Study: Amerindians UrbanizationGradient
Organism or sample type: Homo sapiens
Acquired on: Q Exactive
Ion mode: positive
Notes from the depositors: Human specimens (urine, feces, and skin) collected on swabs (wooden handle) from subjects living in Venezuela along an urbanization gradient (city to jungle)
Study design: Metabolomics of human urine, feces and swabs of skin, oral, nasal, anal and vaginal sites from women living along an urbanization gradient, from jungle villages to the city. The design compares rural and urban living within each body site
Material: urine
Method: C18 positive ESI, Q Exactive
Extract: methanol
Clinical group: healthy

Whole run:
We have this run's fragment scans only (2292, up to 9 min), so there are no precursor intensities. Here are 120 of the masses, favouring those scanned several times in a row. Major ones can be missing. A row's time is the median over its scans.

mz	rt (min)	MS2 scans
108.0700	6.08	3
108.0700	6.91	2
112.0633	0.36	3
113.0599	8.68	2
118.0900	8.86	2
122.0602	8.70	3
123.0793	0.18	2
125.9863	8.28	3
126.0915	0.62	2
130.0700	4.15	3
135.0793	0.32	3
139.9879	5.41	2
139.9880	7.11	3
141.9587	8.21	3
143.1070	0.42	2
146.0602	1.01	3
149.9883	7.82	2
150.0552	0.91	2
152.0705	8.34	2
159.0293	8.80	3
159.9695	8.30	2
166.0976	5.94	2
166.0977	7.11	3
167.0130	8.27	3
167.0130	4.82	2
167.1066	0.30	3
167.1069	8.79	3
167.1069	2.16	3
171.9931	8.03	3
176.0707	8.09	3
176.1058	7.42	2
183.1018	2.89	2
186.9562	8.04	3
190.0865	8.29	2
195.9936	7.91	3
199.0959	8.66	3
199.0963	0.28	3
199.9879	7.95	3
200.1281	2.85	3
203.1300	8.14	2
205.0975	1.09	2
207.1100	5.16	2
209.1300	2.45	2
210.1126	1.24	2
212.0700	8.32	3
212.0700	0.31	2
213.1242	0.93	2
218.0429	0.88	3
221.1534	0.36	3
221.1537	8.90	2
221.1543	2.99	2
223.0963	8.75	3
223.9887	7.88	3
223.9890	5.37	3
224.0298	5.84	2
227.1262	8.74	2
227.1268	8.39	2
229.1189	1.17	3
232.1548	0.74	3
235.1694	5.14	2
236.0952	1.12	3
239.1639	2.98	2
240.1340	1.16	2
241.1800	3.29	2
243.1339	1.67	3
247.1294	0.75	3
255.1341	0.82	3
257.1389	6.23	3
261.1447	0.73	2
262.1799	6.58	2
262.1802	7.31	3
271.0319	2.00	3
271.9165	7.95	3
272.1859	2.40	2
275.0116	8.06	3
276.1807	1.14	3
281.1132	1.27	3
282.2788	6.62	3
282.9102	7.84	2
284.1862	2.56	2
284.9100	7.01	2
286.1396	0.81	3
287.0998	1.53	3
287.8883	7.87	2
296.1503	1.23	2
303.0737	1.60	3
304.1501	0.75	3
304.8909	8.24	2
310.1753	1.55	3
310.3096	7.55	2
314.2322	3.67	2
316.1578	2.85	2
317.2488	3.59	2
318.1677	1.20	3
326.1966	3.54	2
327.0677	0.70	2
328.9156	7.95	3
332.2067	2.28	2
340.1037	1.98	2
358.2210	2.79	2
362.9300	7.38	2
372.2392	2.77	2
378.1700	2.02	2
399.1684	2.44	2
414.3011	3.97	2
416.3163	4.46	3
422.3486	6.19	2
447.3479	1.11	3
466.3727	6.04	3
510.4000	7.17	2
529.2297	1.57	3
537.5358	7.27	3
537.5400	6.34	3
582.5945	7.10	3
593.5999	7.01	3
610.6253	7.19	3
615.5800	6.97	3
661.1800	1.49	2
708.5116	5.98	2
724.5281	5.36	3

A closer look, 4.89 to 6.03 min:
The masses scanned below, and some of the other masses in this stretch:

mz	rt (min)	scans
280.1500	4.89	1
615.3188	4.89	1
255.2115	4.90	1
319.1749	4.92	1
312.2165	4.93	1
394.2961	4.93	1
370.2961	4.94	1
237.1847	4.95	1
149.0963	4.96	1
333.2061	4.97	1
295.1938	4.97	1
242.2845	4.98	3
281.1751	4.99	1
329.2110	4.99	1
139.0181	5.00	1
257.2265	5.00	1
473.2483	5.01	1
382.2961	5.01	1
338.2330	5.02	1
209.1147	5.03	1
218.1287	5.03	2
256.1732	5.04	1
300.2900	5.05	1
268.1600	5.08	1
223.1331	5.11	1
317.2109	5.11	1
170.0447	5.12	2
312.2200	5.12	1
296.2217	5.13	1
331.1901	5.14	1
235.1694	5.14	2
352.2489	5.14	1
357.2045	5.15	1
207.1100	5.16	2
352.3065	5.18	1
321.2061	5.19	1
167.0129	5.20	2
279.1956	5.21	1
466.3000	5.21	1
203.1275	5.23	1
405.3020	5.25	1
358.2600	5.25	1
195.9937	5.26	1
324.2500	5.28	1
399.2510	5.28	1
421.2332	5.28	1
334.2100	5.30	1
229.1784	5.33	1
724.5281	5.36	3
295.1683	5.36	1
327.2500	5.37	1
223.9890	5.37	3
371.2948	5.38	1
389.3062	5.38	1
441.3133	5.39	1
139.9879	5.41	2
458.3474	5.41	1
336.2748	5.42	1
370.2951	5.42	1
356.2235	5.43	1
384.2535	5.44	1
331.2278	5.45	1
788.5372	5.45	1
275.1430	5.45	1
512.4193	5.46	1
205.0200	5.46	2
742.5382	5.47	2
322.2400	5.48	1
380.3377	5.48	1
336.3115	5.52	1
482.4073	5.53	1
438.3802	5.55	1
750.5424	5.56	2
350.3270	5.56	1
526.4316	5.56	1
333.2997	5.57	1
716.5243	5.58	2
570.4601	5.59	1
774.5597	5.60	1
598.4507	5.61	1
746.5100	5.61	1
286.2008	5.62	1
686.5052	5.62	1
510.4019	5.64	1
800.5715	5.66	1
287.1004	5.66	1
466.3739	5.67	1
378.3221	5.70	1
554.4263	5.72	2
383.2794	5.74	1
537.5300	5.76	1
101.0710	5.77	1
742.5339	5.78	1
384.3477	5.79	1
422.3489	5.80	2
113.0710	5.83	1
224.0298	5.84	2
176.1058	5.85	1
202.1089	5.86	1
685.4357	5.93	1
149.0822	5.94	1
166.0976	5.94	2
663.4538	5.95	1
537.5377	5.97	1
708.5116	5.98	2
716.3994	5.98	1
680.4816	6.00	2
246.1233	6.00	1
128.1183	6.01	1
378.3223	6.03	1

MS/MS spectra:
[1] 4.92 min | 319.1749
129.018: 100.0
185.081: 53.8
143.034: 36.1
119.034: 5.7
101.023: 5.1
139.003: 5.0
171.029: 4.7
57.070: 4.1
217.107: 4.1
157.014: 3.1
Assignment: Likely formula C15H26O7 ([M+H]+, ion C15H27O7+). Likely class: Carboxylic acids and derivatives.
Assigned peaks:
  217.107 = C10H17O5+
  185.081 = C9H13O4+
  171.029 = C7H7O5+
  143.034 = C6H7O4+
  129.018 = C5H5O4+
  119.034 = C4H7O4+
  101.023 = C4H5O3+
  57.070 = C4H9+
Candidates for C15H26O7 [M+H]+, with the chance of each:
  0.12 CCCCOC(=O)CC(O)(CC(=O)OCCCC)C(=O)OC (in silico)
  0.07 CCCCOC(=O)CC(O)(CC(=O)OC)C(=O)OCCCC (in silico)
  0.03 CCCCOC(CC(=O)OC)(CC(=O)OCCC)C(=O)OC
  0.78 not listed

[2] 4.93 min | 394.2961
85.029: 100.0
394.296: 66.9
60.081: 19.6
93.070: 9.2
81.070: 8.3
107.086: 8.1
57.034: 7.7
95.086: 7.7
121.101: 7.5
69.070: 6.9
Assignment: Composition C23H40NO4+; not identified further. Likely class: Fatty Acyls.
Assigned peaks:
  394.296 = C23H40NO4+ precursor
  121.101 = C9H13+
  107.086 = C8H11+
  95.086 = C7H11+
  93.070 = C7H9+
  85.029 = C4H5O2+
  81.070 = C6H9+
  69.070 = C5H9+
  60.081 = C3H10N+
  57.034 = C3H5O+

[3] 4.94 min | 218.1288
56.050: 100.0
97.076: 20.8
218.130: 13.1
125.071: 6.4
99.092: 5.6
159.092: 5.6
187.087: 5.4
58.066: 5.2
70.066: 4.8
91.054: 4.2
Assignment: [M+H]+ of Noramidopyrine (C12H15N3O); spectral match. CNc1c(C)n(C)n(-c2ccccc2)c1=O. Belongs to Organoheterocyclic compounds / Azoles.
Assigned peaks:
  218.130 = C12H16N3O+ precursor
  159.092 = C10H11N2+ (loss of C2H5NO)
  97.076 = C5H9N2+
  70.066 = C4H8N+
  58.066 = C3H8N+
  56.050 = C3H6N+

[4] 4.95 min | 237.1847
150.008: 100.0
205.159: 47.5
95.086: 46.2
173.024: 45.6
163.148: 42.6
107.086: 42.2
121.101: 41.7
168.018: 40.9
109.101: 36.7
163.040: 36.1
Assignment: Likely formula C15H24O2 ([M+H]+, ion C15H25O2+).
Assigned peaks:
  205.159 = C14H21O+ (loss of CH4O)
  163.148 = C12H19+ (loss of C3H6O2)
  121.101 = C9H13+
  109.101 = C8H13+
  107.086 = C8H11+
  95.086 = C7H11+

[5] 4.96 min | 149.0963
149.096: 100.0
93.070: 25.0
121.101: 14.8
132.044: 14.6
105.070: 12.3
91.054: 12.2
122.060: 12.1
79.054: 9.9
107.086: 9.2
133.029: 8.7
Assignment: Composition C10H13O+; not identified further.
Assigned peaks:
  149.096 = C10H13O+ precursor
  121.101 = C9H13+ (loss of CO)
  107.086 = C8H11+ (loss of C2H2O)
  105.070 = C8H9+ (loss of C2H4O)
  93.070 = C7H9+ (loss of C3H4O)
  91.054 = C7H7+ (loss of C3H6O)
  79.054 = C6H7+ (loss of C4H6O)

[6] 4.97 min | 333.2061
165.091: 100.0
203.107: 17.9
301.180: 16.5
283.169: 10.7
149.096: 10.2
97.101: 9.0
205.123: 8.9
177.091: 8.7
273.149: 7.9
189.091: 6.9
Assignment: Likely formula C20H28O4 ([M+H]+, ion C20H29O4+).
Assigned peaks:
  301.180 = C19H25O3+ (loss of CH4O)
  283.169 = C19H23O2+
  273.149 = C17H21O3+ (loss of C3H8O)
  205.123 = C13H17O2+
  203.107 = C13H15O2+
  189.091 = C12H13O2+
  177.091 = C11H13O2+
  165.091 = C10H13O2+
  149.096 = C10H13O+
  97.101 = C7H13+

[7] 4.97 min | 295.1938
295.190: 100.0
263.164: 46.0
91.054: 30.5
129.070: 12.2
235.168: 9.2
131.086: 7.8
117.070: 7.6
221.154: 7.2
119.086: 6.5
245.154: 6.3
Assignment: Small ions: 131.086 C10H11+, 119.086 C9H11+, 117.070 C9H9+, 91.054 C7H7+.

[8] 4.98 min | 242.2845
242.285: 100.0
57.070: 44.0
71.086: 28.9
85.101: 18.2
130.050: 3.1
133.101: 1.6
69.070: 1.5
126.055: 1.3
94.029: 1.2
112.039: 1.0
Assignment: Composition C16H36N+; not identified further. Likely class: Organonitrogen compounds.
Assigned peaks:
  242.285 = C16H36N+ precursor
  85.101 = C6H13+
  71.086 = C5H11+
  57.070 = C4H9+

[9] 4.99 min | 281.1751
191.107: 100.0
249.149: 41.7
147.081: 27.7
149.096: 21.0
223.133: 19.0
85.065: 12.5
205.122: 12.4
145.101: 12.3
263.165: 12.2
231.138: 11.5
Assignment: Composition C16H25O4+; not identified further.
Assigned peaks:
  263.165 = C16H23O3+ (loss of H2O)
  249.149 = C15H21O3+ (loss of CH4O)
  231.138 = C15H19O2+
  223.133 = C13H19O3+ (loss of C3H6O)
  205.122 = C13H17O2+ (loss of C3H8O2)
  191.107 = C12H15O2+ (loss of C4H10O2)
  149.096 = C10H13O+
  147.081 = C10H11O+
  145.101 = C11H13+
  85.065 = C5H9O+

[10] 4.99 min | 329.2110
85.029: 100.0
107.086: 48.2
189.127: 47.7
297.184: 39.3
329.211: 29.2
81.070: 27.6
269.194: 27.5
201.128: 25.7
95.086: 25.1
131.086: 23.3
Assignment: Composition C21H29O3+; not identified further.
Assigned peaks:
  329.211 = C21H29O3+ precursor
  201.128 = C14H17O+
  189.127 = C13H17O+
  131.086 = C10H11+
  107.086 = C8H11+
  95.086 = C7H11+
  85.029 = C4H5O2+
  81.070 = C6H9+

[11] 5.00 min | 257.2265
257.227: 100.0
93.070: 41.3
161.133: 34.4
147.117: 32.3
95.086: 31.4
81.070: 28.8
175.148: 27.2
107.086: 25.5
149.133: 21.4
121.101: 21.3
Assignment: Composition C19H29+; not identified further. Likely class: Steroids and steroid derivatives.
Assigned peaks:
  257.227 = C19H29+ precursor
  175.148 = C13H19+ (loss of C6H10)
  161.133 = C12H17+ (loss of C7H12)
  149.133 = C11H17+
  147.117 = C11H15+
  121.101 = C9H13+
  107.086 = C8H11+
  95.086 = C7H11+
  93.070 = C7H9+
  81.070 = C6H9+
Candidates, with the chance of each:
  0.08 Androstane-3,17-diol, CC12CCC3C(CCC4CC(O)CCC43C)C1CCC2O as [M+H-2H2O]+
  0.08 CC12CCCC1C1CC=C3CC(O)CCC3(C)C1CC2 as [M+H-H2O]+
  0.08 CC12CCCC=C1CCC1C2CCC2(C)C(O)CCC12 as [M+H-H2O]+
  0.76 not listed

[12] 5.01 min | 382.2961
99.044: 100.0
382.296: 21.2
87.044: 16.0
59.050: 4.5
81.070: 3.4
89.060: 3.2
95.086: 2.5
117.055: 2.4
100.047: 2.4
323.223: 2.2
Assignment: Composition C22H40NO4+; not identified further.
Assigned peaks:
  382.296 = C22H40NO4+ precursor
  99.044 = C5H7O2+
  87.044 = C4H7O2+
  59.050 = C3H7O+

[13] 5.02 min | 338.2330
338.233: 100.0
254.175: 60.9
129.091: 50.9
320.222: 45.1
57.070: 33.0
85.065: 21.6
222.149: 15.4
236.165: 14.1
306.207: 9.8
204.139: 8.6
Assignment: Ion C19H32NO4+; neutral C19H31NO4, RDBE 5; structure open.
Assigned peaks:
  338.233 = C19H32NO4+ precursor
  320.222 = C19H30NO3+ (loss of H2O)
  306.207 = C18H28NO3+ (loss of CH4O)
  254.175 = C14H24NO3+ (loss of C5H8O)
  236.165 = C14H22NO2+
  222.149 = C13H20NO2+
  204.139 = C13H18NO+
  129.091 = C7H13O2+
  85.065 = C5H9O+
  57.070 = C4H9+

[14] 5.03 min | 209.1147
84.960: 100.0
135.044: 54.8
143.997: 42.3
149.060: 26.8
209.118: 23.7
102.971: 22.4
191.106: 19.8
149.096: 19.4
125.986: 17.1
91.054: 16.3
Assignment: Likely formula C12H16O3 ([M+H]+, ion C12H17O3+).
Assigned peaks:
  209.118 = C12H17O3+ precursor
  191.106 = C12H15O2+ (loss of H2O)
  149.096 = C10H13O+ (loss of C2H4O2)
  149.060 = C9H9O2+ (loss of C3H8O)
  135.044 = C8H7O2+ (loss of C4H10O)
  91.054 = C7H7+

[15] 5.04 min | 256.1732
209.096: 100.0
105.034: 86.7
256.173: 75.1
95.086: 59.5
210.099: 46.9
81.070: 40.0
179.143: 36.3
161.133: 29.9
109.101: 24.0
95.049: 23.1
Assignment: Ion formula probably C14H26NOS+.
Assigned peaks:
  256.173 = C14H26NOS+ precursor
  179.143 = C12H19O+ (loss of C2H7NS)
  161.133 = C12H17+
  109.101 = C8H13+
  105.034 = C7H5O+
  95.086 = C7H11+
  95.049 = C6H7O+
  81.070 = C6H9+

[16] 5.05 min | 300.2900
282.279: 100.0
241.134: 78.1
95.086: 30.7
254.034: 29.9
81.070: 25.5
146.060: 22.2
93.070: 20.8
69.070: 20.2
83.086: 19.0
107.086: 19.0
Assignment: Likely formula C18H37NO2 ([M+H]+, ion C18H38NO2+).
Assigned peaks:
  282.279 = C18H36NO+ (loss of H2O)
  107.086 = C8H11+
  95.086 = C7H11+
  93.070 = C7H9+
  83.086 = C6H11+
  81.070 = C6H9+
  69.070 = C5H9+

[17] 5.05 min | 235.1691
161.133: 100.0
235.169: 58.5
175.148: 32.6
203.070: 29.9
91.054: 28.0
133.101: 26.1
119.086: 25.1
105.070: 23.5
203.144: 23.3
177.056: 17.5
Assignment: Composition C15H23O2+; not identified further.
Assigned peaks:
  235.169 = C15H23O2+ precursor
  203.144 = C14H19O+ (loss of CH4O)
  175.148 = C13H19+ (loss of C2H4O2)
  161.133 = C12H17+ (loss of C3H6O2)
  133.101 = C10H13+
  119.086 = C9H11+
  105.070 = C8H9+
  91.054 = C7H7+

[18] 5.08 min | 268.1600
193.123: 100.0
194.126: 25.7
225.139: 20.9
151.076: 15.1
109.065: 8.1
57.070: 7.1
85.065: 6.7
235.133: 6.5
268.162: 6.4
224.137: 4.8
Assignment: Small ions: 57.070 C4H9+.

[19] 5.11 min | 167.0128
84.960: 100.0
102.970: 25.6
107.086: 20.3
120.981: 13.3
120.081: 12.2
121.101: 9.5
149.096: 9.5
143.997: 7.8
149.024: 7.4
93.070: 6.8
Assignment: Reads as calcium adduct ion (CaC5H7N2O2+). A better scan would help confirm this.

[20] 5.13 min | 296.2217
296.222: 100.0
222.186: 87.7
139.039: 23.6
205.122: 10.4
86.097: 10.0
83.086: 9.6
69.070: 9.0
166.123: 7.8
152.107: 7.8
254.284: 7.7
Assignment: Ion formula probably C17H30NO3+.
Assigned peaks:
  296.222 = C17H30NO3+ precursor
  222.186 = C14H24NO+ (loss of C3H6O2)
  166.123 = C10H16NO+
  152.107 = C9H14NO+
  139.039 = C7H7O3+
  86.097 = C5H12N+
  83.086 = C6H11+
  69.070 = C5H9+
Candidates for C17H29NO3 [M+H]+, with the chance of each:
  0.20 CCOC(=O)C1NC(=O)CC12CCCC(C(C)(C)C)CC2
  0.05 CCOC(=O)C1NC(=O)CC1C1CCC(C(C)(C)C)CC1
  0.05 CCOC(=O)C1NC(=O)CC12CCC(C(C)(C)CC)CC2
  0.70 not listed

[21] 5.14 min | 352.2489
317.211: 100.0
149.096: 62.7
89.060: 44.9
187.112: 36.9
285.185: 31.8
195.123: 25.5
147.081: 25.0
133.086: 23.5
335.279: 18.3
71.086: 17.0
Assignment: Likely formula C20H30O4 ([M+NH4]+, ion C20H34NO4+).
Assigned peaks:
  317.211 = C20H29O3+ (loss of H2O + NH3)
  285.185 = C19H25O2+
  187.112 = C13H15O+
  149.096 = C10H13O+
  147.081 = C10H11O+
  71.086 = C5H11+

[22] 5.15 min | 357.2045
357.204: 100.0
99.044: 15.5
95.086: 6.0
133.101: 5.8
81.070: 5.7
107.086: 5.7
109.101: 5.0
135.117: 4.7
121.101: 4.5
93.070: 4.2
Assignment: Elutes with scan 21, and the two masses fit one molecule, C20H30O4, as [M+NH4]+ there and [M+Na]+ here. The ion is then C20H30NaO4+.
Assigned peaks:
  357.204 = C20H30NaO4+ precursor
  135.117 = C10H15+
  133.101 = C10H13+
  121.101 = C9H13+
  109.101 = C8H13+
  107.086 = C8H11+
  99.044 = C5H7O2+
  95.086 = C7H11+
  93.070 = C7H9+
  81.070 = C6H9+

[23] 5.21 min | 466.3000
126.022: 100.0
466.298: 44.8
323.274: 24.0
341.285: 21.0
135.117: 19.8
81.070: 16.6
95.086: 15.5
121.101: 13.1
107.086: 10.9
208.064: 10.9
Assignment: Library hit: Taurolithocholic acid; C26H45NO5S; [M+H-H2O]+; C1CC2C(CCC3(C)C(C(C)CCC(=O)NCCS(=O)(=O)O)CCC23)C2(C)CCC(O)CC12. The isomer (((7b)-7-hydroxy-24-oxocholan-24-yl)amino)ethanesulfonic acid (CC(CCC(=O)NCCS(=O)(=O)O)C1CCC2C3C(O)CC4CCCCC4(C)C3CCC12C) fits about as well.
Assigned peaks:
  466.298 = C26H44NO4S+ precursor
  341.285 = C24H37O+
  323.274 = C24H35+
  208.064 = C7H14NO4S+
  135.117 = C10H15+
  126.022 = C2H8NO3S+
  121.101 = C9H13+
  107.086 = C8H11+
  95.086 = C7H11+
  81.070 = C6H9+

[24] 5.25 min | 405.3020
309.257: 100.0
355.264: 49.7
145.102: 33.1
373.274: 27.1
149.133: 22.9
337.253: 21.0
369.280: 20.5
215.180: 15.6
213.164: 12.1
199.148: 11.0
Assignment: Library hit: methyl (3alpha)-3-hydroxy-12-oxocholan-24-oate; C25H40O4; [M+H]+; COC(=O)CCC(C)C1CCC2C3CCC4CC(O)CCC4(C)C3CC(=O)C12C.
Assigned peaks:
  373.274 = C24H37O3+ (loss of CH4O)
  369.280 = C25H37O2+ (loss of 2 H2O)
  355.264 = C24H35O2+
  337.253 = C24H33O+
  309.257 = C23H33+
  215.180 = C16H23+
  213.164 = C16H21+
  199.148 = C15H19+
  149.133 = C11H17+
  145.102 = C11H13+

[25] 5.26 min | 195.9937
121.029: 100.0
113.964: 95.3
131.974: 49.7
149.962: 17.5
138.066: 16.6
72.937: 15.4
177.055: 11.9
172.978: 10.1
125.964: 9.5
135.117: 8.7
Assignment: Reads as inorganic or metal-containing ion.

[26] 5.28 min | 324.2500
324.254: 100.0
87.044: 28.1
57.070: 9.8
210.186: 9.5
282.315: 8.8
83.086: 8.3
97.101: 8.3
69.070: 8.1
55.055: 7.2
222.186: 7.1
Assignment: Small ions: 97.101 C7H13+, 87.044 C4H7O2+, 83.086 C6H11+, 69.070 C5H9+, 57.070 C4H9+, 55.055 C4H7+.

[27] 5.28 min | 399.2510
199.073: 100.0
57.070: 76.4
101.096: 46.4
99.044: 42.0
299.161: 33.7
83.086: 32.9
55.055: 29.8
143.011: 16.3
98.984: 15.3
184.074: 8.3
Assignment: Tri(butoxyethyl)phosphate, CCCCOCCOP(=O)(OCCOCCCC)OCCOCCCC; C18H39O7P, [M+H]+. No standard was run. Likely class: Organic phosphoric acids and derivatives.
Assigned peaks:
  299.161 = C12H28O6P+
  199.073 = C6H16O5P+
  143.011 = C2H8O5P+
  101.096 = C6H13O+
  99.044 = C5H7O2+
  98.984 = H4O4P+
  83.086 = C6H11+
  57.070 = C4H9+
  55.055 = C4H7+
Candidates for C18H39O7P [M+H]+, with the chance of each:
  0.96 Tri(butoxyethyl)phosphate, CCCCOCCOP(=O)(OCCOCCCC)OCCOCCCC
  0.04 not listed

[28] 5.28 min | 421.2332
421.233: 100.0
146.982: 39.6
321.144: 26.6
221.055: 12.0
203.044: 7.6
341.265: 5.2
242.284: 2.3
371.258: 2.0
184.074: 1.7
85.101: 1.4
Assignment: Elutes with scan 27, and together they fit one molecule, C18H39O7P, as [M+H]+ there and [M+Na]+ here. So this ion is probably C18H39NaO7P+.
Assigned peaks:
  421.233 = C18H39NaO7P+ precursor
  341.265 = C18H38NaO4+ (loss of HPO3)
  321.144 = C12H27NaO6P+
  221.055 = C6H15NaO5P+
  203.044 = C6H13NaO4P+
  146.982 = C2H5NaO4P+
Candidates for C18H39O7P [M+Na]+, with the chance of each:
  0.17 Tri(butoxyethyl)phosphate, CCCCOCCOP(=O)(OCCOCCCC)OCCOCCCC
  0.83 not listed

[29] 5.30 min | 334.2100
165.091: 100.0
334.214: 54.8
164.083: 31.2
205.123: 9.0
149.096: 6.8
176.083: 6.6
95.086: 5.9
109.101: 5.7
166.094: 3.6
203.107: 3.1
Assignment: Small ions: 149.096 C10H13O+, 109.101 C8H13+, 95.086 C7H11+.

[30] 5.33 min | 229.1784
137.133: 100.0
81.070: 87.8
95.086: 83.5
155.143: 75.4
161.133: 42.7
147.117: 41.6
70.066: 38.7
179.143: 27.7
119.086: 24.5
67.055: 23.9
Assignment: Small ions: 155.143 C10H19O+, 137.133 C10H17+, 95.086 C7H11+, 81.070 C6H9+, 67.055 C5H7+.

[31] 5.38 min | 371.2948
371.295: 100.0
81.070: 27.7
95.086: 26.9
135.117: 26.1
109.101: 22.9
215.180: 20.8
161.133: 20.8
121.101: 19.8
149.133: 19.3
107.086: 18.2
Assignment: Composition C25H39O2+; not identified further. Likely class: Steroids and steroid derivatives.
Assigned peaks:
  371.295 = C25H39O2+ precursor
  215.180 = C16H23+
  161.133 = C12H17+
  149.133 = C11H17+
  135.117 = C10H15+
  121.101 = C9H13+
  109.101 = C8H13+
  107.086 = C8H11+
  95.086 = C7H11+
  81.070 = C6H9+

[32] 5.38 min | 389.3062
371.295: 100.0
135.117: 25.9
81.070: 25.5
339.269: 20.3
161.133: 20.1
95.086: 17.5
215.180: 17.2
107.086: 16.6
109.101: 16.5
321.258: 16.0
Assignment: Composition C25H41O3+; not identified further. Likely class: Steroids and steroid derivatives.
Assigned peaks:
  371.295 = C25H39O2+ (loss of H2O)
  339.269 = C24H35O+
  321.258 = C24H33+
  215.180 = C16H23+
  161.133 = C12H17+
  135.117 = C10H15+
  109.101 = C8H13+
  107.086 = C8H11+
  95.086 = C7H11+
  81.070 = C6H9+
Candidates for C25H42O4 [M+H-H2O]+, with the chance of each:
  0.23 Methyl Deoxycholate, COC(=O)CCC(C)C1CCC2C3CCC4CC(O)CCC4(C)C3CC(O)C12C
  0.03 COC1CCC2(C)C(CCC3C2CC(O)C2(C)C(C(C)CCC(=O)O)CCC32)C1
  0.74 not listed

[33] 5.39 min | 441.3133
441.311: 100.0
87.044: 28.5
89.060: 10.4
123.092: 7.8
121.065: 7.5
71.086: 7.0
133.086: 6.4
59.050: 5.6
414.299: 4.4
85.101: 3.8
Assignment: Small ions: 123.092 C7H11N2+, 89.060 C4H9O2+, 87.044 C4H7O2+, 85.101 C6H13+, 71.086 C5H11+, 59.050 C3H7O+.

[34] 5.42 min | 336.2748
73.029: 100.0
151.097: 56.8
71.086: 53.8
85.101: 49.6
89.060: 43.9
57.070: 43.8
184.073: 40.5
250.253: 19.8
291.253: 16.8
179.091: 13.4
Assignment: Tentative formulas, best first: C17H38NO5+ 0.87. Assuming C17H38NO5+: fragments: 291.253 C16H35O4+, 179.091 C7H15O5+, 151.097 C6H15O4+, 85.101 C6H13+, 73.029 C3H5O2+, 71.086 C5H11+, 57.070 C4H9+. Losses from the precursor: CH3NO to 291.253.

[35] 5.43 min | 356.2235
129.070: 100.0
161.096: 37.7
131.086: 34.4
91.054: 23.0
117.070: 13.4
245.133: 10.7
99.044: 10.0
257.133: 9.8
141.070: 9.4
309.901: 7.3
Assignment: Likely formula C22H26O3 ([M+NH4]+, ion C22H30NO3+).
Assigned peaks:
  257.133 = C20H17+
  245.133 = C19H17+
  161.096 = C11H13O+
  141.070 = C11H9+
  131.086 = C10H11+
  129.070 = C10H9+
  117.070 = C9H9+
  99.044 = C5H7O2+
  91.054 = C7H7+

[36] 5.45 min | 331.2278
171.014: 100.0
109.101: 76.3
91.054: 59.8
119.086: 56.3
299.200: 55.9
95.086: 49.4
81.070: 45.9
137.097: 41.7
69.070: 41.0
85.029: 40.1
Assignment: Ion formula probably C21H31O3+.
Assigned peaks:
  299.200 = C20H27O2+ (loss of CH4O)
  137.097 = C9H13O+
  119.086 = C9H11+
  109.101 = C8H13+
  95.086 = C7H11+
  91.054 = C7H7+
  85.029 = C4H5O2+
  81.070 = C6H9+
  69.070 = C5H9+

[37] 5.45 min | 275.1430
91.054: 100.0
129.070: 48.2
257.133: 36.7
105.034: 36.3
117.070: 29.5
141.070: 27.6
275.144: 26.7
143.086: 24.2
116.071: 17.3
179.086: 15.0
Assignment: Composition C20H19O+; not identified further.
Assigned peaks:
  275.144 = C20H19O+ precursor
  257.133 = C20H17+ (loss of H2O)
  179.086 = C14H11+ (loss of C6H8O)
  143.086 = C11H11+
  141.070 = C11H9+
  129.070 = C10H9+
  117.070 = C9H9+
  105.034 = C7H5O+
  91.054 = C7H7+

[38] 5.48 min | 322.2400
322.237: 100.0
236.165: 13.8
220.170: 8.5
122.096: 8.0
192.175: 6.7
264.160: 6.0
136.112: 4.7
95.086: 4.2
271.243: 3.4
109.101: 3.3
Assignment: Small ions: 122.096 C8H12N+, 109.101 C8H13+, 95.086 C7H11+.

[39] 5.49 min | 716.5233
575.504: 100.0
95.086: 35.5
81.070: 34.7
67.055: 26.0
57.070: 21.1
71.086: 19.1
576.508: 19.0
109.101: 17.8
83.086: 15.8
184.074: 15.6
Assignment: Composition C39H75NO8P+; not identified further. Likely class: Glycerophospholipids.
Assigned peaks:
  575.504 = C37H67O4+
  184.074 = C5H15NO4P+
  109.101 = C8H13+
  95.086 = C7H11+
  83.086 = C6H11+
  81.070 = C6H9+
  71.086 = C5H11+
  67.055 = C5H7+
  57.070 = C4H9+

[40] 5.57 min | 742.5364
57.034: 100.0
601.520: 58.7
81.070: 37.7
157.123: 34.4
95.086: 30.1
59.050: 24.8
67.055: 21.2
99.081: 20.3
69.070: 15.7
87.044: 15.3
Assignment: Lipid: PE 36:3 (C41H76NO8P, [M+H]+).
Assigned peaks:
  601.520 = C39H69O4+
  157.123 = C9H17O2+
  99.081 = C6H11O+
  95.086 = C7H11+
  87.044 = C4H7O2+
  81.070 = C6H9+
  69.070 = C5H9+
  67.055 = C5H7+
  59.050 = C3H7O+
  57.034 = C3H5O+

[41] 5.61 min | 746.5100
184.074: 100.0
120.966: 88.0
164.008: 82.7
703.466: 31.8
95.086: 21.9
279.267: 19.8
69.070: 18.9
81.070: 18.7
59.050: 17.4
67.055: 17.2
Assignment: Ion formula probably C41H74NNaO7P+.
Assigned peaks:
  703.466 = C39H69NaO7P+ (loss of C2H5N)
  164.008 = C2H8NNaO4P+
  95.086 = C7H11+
  81.070 = C6H9+
  69.070 = C5H9+
  67.055 = C5H7+
  59.050 = C3H7O+

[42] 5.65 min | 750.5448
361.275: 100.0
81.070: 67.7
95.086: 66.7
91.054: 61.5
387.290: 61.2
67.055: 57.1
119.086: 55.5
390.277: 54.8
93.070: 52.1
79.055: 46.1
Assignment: Composition C43H77NO7P+; not identified further. Likely class: Glycerophospholipids.
Assigned peaks:
  390.277 = C20H41NO4P+
  387.290 = C25H39O3+
  361.275 = C23H37O3+
  119.086 = C9H11+
  95.086 = C7H11+
  93.070 = C7H9+
  91.054 = C7H7+
  81.070 = C6H9+
  79.055 = C6H7+
  67.055 = C5H7+

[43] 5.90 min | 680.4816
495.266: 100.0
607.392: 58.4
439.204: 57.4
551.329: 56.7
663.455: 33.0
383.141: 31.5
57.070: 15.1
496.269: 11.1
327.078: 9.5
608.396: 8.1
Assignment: [M+NH4]+ of C42H63O4P, probably Tris(2,4-di-tert-butylphenyl)phosphate, CC(C)(C)c1ccc(OP(=O)(Oc2ccc(C(C)(C)C)cc2C(C)(C)C)Oc2ccc(C(C)(C)C)cc2C(C)(C)C)c(C(C)(C)C)c1.
Assigned peaks:
  663.455 = C42H64O4P+ (loss of NH3)
  607.392 = C38H56O4P+ (loss of C4H11N)
  551.329 = C34H48O4P+
  495.266 = C30H40O4P+
  439.204 = C26H32O4P+
  383.141 = C22H24O4P+
  327.078 = C18H16O4P+
  57.070 = C4H9+
Candidates for C42H63O4P [M+NH4]+, with the chance of each:
  0.86 Tris(2,4-di-tert-butylphenyl)phosphate, CC(C)(C)c1ccc(OP(=O)(Oc2ccc(C(C)(C)C)cc2C(C)(C)C)Oc2ccc(C(C)(C)C)cc2C(C)(C)C)c(C(C)(C)C)c1
  0.14 not listed

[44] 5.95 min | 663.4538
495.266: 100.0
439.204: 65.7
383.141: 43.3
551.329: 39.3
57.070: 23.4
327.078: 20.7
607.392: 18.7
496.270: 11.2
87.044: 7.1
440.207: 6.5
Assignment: Elutes with scan 43, and the two masses fit one molecule, C42H63O4P, as [M+NH4]+ there and [M+H]+ here. That would make the ion C42H64O4P+.
Assigned peaks:
  607.392 = C38H56O4P+ (loss of C4H8)
  551.329 = C34H48O4P+
  495.266 = C30H40O4P+
  439.204 = C26H32O4P+
  383.141 = C22H24O4P+
  327.078 = C18H16O4P+
  57.070 = C4H9+

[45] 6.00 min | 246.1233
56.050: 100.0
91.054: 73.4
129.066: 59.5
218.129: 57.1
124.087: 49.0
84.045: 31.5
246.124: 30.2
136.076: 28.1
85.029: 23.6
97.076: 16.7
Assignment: Composition C13H16N3O2+; not identified further.
Assigned peaks:
  246.124 = C13H16N3O2+ precursor
  218.129 = C12H16N3O+ (loss of CO)
  136.076 = C8H10NO+
  129.066 = C5H9N2O2+
  124.087 = C6H10N3+
  97.076 = C5H9N2+
  91.054 = C7H7+
  85.029 = C4H5O2+
  84.045 = C4H6NO+
  56.050 = C3H6N+
Candidates for C13H15N3O2 [M+H]+, with the chance of each:
  0.26 Cc1c(N(C)C=O)c(=O)n(-c2ccccc2)n1C
  0.74 not listed

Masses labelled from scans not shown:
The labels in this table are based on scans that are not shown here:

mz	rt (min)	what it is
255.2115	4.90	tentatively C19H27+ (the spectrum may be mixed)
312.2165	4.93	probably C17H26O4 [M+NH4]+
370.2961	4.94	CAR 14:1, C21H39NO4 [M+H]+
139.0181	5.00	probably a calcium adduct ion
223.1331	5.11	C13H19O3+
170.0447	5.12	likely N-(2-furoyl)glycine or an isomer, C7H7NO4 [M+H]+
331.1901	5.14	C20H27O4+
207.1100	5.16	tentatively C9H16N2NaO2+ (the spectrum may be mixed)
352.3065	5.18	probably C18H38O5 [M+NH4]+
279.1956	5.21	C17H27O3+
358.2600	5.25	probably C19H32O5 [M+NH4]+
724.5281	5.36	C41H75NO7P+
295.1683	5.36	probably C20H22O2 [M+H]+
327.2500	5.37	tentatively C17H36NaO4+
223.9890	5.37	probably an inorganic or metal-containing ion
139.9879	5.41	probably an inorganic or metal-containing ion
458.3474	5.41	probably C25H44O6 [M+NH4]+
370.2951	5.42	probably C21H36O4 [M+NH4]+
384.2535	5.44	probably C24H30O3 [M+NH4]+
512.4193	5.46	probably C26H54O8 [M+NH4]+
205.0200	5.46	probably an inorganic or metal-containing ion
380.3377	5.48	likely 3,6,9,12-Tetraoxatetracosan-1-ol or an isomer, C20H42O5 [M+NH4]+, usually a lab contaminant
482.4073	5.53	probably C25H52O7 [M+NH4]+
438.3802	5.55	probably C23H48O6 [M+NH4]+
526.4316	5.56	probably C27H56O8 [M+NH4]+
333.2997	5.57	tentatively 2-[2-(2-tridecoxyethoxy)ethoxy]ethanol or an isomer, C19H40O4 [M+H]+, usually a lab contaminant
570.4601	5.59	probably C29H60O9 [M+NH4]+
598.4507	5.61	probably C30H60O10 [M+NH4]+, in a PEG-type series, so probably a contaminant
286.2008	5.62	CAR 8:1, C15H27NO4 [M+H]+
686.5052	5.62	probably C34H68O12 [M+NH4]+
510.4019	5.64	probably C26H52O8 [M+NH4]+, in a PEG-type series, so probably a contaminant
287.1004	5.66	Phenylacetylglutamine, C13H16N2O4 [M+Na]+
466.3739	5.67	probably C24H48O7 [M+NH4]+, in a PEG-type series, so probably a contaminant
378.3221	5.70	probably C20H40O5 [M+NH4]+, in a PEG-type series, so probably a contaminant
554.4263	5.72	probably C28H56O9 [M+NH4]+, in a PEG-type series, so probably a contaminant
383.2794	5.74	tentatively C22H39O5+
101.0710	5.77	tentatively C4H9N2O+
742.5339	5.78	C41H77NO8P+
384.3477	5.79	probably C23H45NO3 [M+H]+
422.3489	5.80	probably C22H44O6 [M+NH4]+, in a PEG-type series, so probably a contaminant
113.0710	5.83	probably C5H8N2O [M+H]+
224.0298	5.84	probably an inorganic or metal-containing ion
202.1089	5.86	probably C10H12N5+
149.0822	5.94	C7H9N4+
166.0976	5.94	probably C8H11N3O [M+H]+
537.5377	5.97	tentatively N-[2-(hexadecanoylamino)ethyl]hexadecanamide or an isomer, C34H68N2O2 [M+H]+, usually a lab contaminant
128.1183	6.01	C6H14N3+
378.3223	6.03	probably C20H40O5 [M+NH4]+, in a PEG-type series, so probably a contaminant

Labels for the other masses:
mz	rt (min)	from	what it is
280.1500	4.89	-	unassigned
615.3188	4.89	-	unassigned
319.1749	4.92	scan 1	probably C15H26O7 [M+H]+
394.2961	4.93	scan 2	C23H40NO4+
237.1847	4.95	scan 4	probably C15H24O2 [M+H]+
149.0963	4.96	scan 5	C10H13O+
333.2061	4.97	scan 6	probably C20H28O4 [M+H]+
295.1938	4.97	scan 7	unassigned
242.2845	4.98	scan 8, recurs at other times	C16H36N+ (perhaps background, or a peak's tail)
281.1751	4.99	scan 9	C16H25O4+
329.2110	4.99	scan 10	C21H29O3+
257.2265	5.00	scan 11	C19H29+
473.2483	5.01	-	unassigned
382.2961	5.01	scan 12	C22H40NO4+
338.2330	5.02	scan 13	C19H32NO4+
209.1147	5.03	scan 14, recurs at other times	probably C12H16O3 [M+H]+ (perhaps background, or a peak's tail)
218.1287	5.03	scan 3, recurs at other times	putatively Noramidopyrine, C12H15N3O [M+H]+ (perhaps background, or a peak's tail)
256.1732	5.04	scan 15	tentatively C14H26NOS+
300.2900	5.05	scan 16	probably C18H37NO2 [M+H]+
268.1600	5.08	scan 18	unassigned
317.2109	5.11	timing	probably [M+H-H2O]+ of the molecule that gives 352.2489 (C20H30O4)
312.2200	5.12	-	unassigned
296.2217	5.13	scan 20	tentatively C17H30NO3+
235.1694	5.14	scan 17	C15H23O2+
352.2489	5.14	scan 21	probably C20H30O4 [M+NH4]+
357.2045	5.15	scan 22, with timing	probably [M+Na]+ of the molecule that gives 352.2489 (C20H30O4)
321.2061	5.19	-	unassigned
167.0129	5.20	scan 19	probably a calcium adduct ion
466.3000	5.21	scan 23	putatively Taurolithocholic acid or an isomer, C26H45NO5S [M+H-H2O]+
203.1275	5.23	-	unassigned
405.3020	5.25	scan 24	putatively methyl (3alpha)-3-hydroxy-12-oxocholan-24-oate, C25H40O4 [M+H]+
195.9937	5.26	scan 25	probably an inorganic or metal-containing ion
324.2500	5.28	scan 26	unassigned
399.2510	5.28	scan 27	Tri(butoxyethyl)phosphate, C18H39O7P [M+H]+, usually a lab contaminant
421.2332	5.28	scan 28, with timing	probably [M+Na]+ of the molecule that gives 399.2510 (Tri(butoxyethyl)phosphate), usually a lab contaminant
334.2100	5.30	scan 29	unassigned
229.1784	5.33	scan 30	unassigned
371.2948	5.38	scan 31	C25H39O2+
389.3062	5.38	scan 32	C25H41O3+
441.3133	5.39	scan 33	unassigned
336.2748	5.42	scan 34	unassigned
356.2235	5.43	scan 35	probably C22H26O3 [M+NH4]+
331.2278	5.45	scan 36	tentatively C21H31O3+
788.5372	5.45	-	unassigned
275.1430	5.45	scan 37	C20H19O+
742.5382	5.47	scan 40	PE 36:3, C41H76NO8P [M+H]+
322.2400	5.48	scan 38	unassigned
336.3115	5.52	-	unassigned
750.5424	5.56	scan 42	C43H77NO7P+
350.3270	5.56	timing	probably [M+NH4]+ of the molecule that gives 333.2997 (tentatively 2-[2-(2-tridecoxyethoxy)ethoxy]ethanol or an isomer), usually a lab contaminant
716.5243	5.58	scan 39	C39H75NO8P+
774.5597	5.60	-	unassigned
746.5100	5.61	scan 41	tentatively C41H74NNaO7P+
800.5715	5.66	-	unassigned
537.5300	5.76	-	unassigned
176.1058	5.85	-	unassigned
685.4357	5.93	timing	probably [M+Na]+ of the molecule that gives 680.4816 (likely Tris(2,4-di-tert-butylphenyl)phosphate), usually a lab contaminant
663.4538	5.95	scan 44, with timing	probably [M+H]+ of the molecule that gives 680.4816 (likely Tris(2,4-di-tert-butylphenyl)phosphate), usually a lab contaminant
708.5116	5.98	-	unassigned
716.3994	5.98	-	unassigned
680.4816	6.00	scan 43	likely Tris(2,4-di-tert-butylphenyl)phosphate, C42H63O4P [M+NH4]+, usually a lab contaminant
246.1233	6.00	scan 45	C13H16N3O2+

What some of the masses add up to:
- At 5.14 min, 3 masses probably come from one molecule, C20H30O4: 352.2489 [M+NH4]+, 357.2045 [M+Na]+ and 317.2109 [M+H-H2O]+.
- At 5.28 min, 2 masses probably come from one molecule, Tri(butoxyethyl)phosphate (C18H39O7P), usually a lab contaminant: 399.2510 [M+H]+ and 421.2332 [M+Na]+.
- At 5.57 min, 2 masses probably come from one molecule, tentatively 2-[2-(2-tridecoxyethoxy)ethoxy]ethanol or an isomer (C19H40O4), usually a lab contaminant: 333.2997 [M+H]+ and 350.3270 [M+NH4]+.
- At 6.00 min, 3 masses probably come from one molecule, likely Tris(2,4-di-tert-butylphenyl)phosphate (C42H63O4P), usually a lab contaminant: 680.4816 [M+NH4]+, 663.4538 [M+H]+ and 685.4357 [M+Na]+.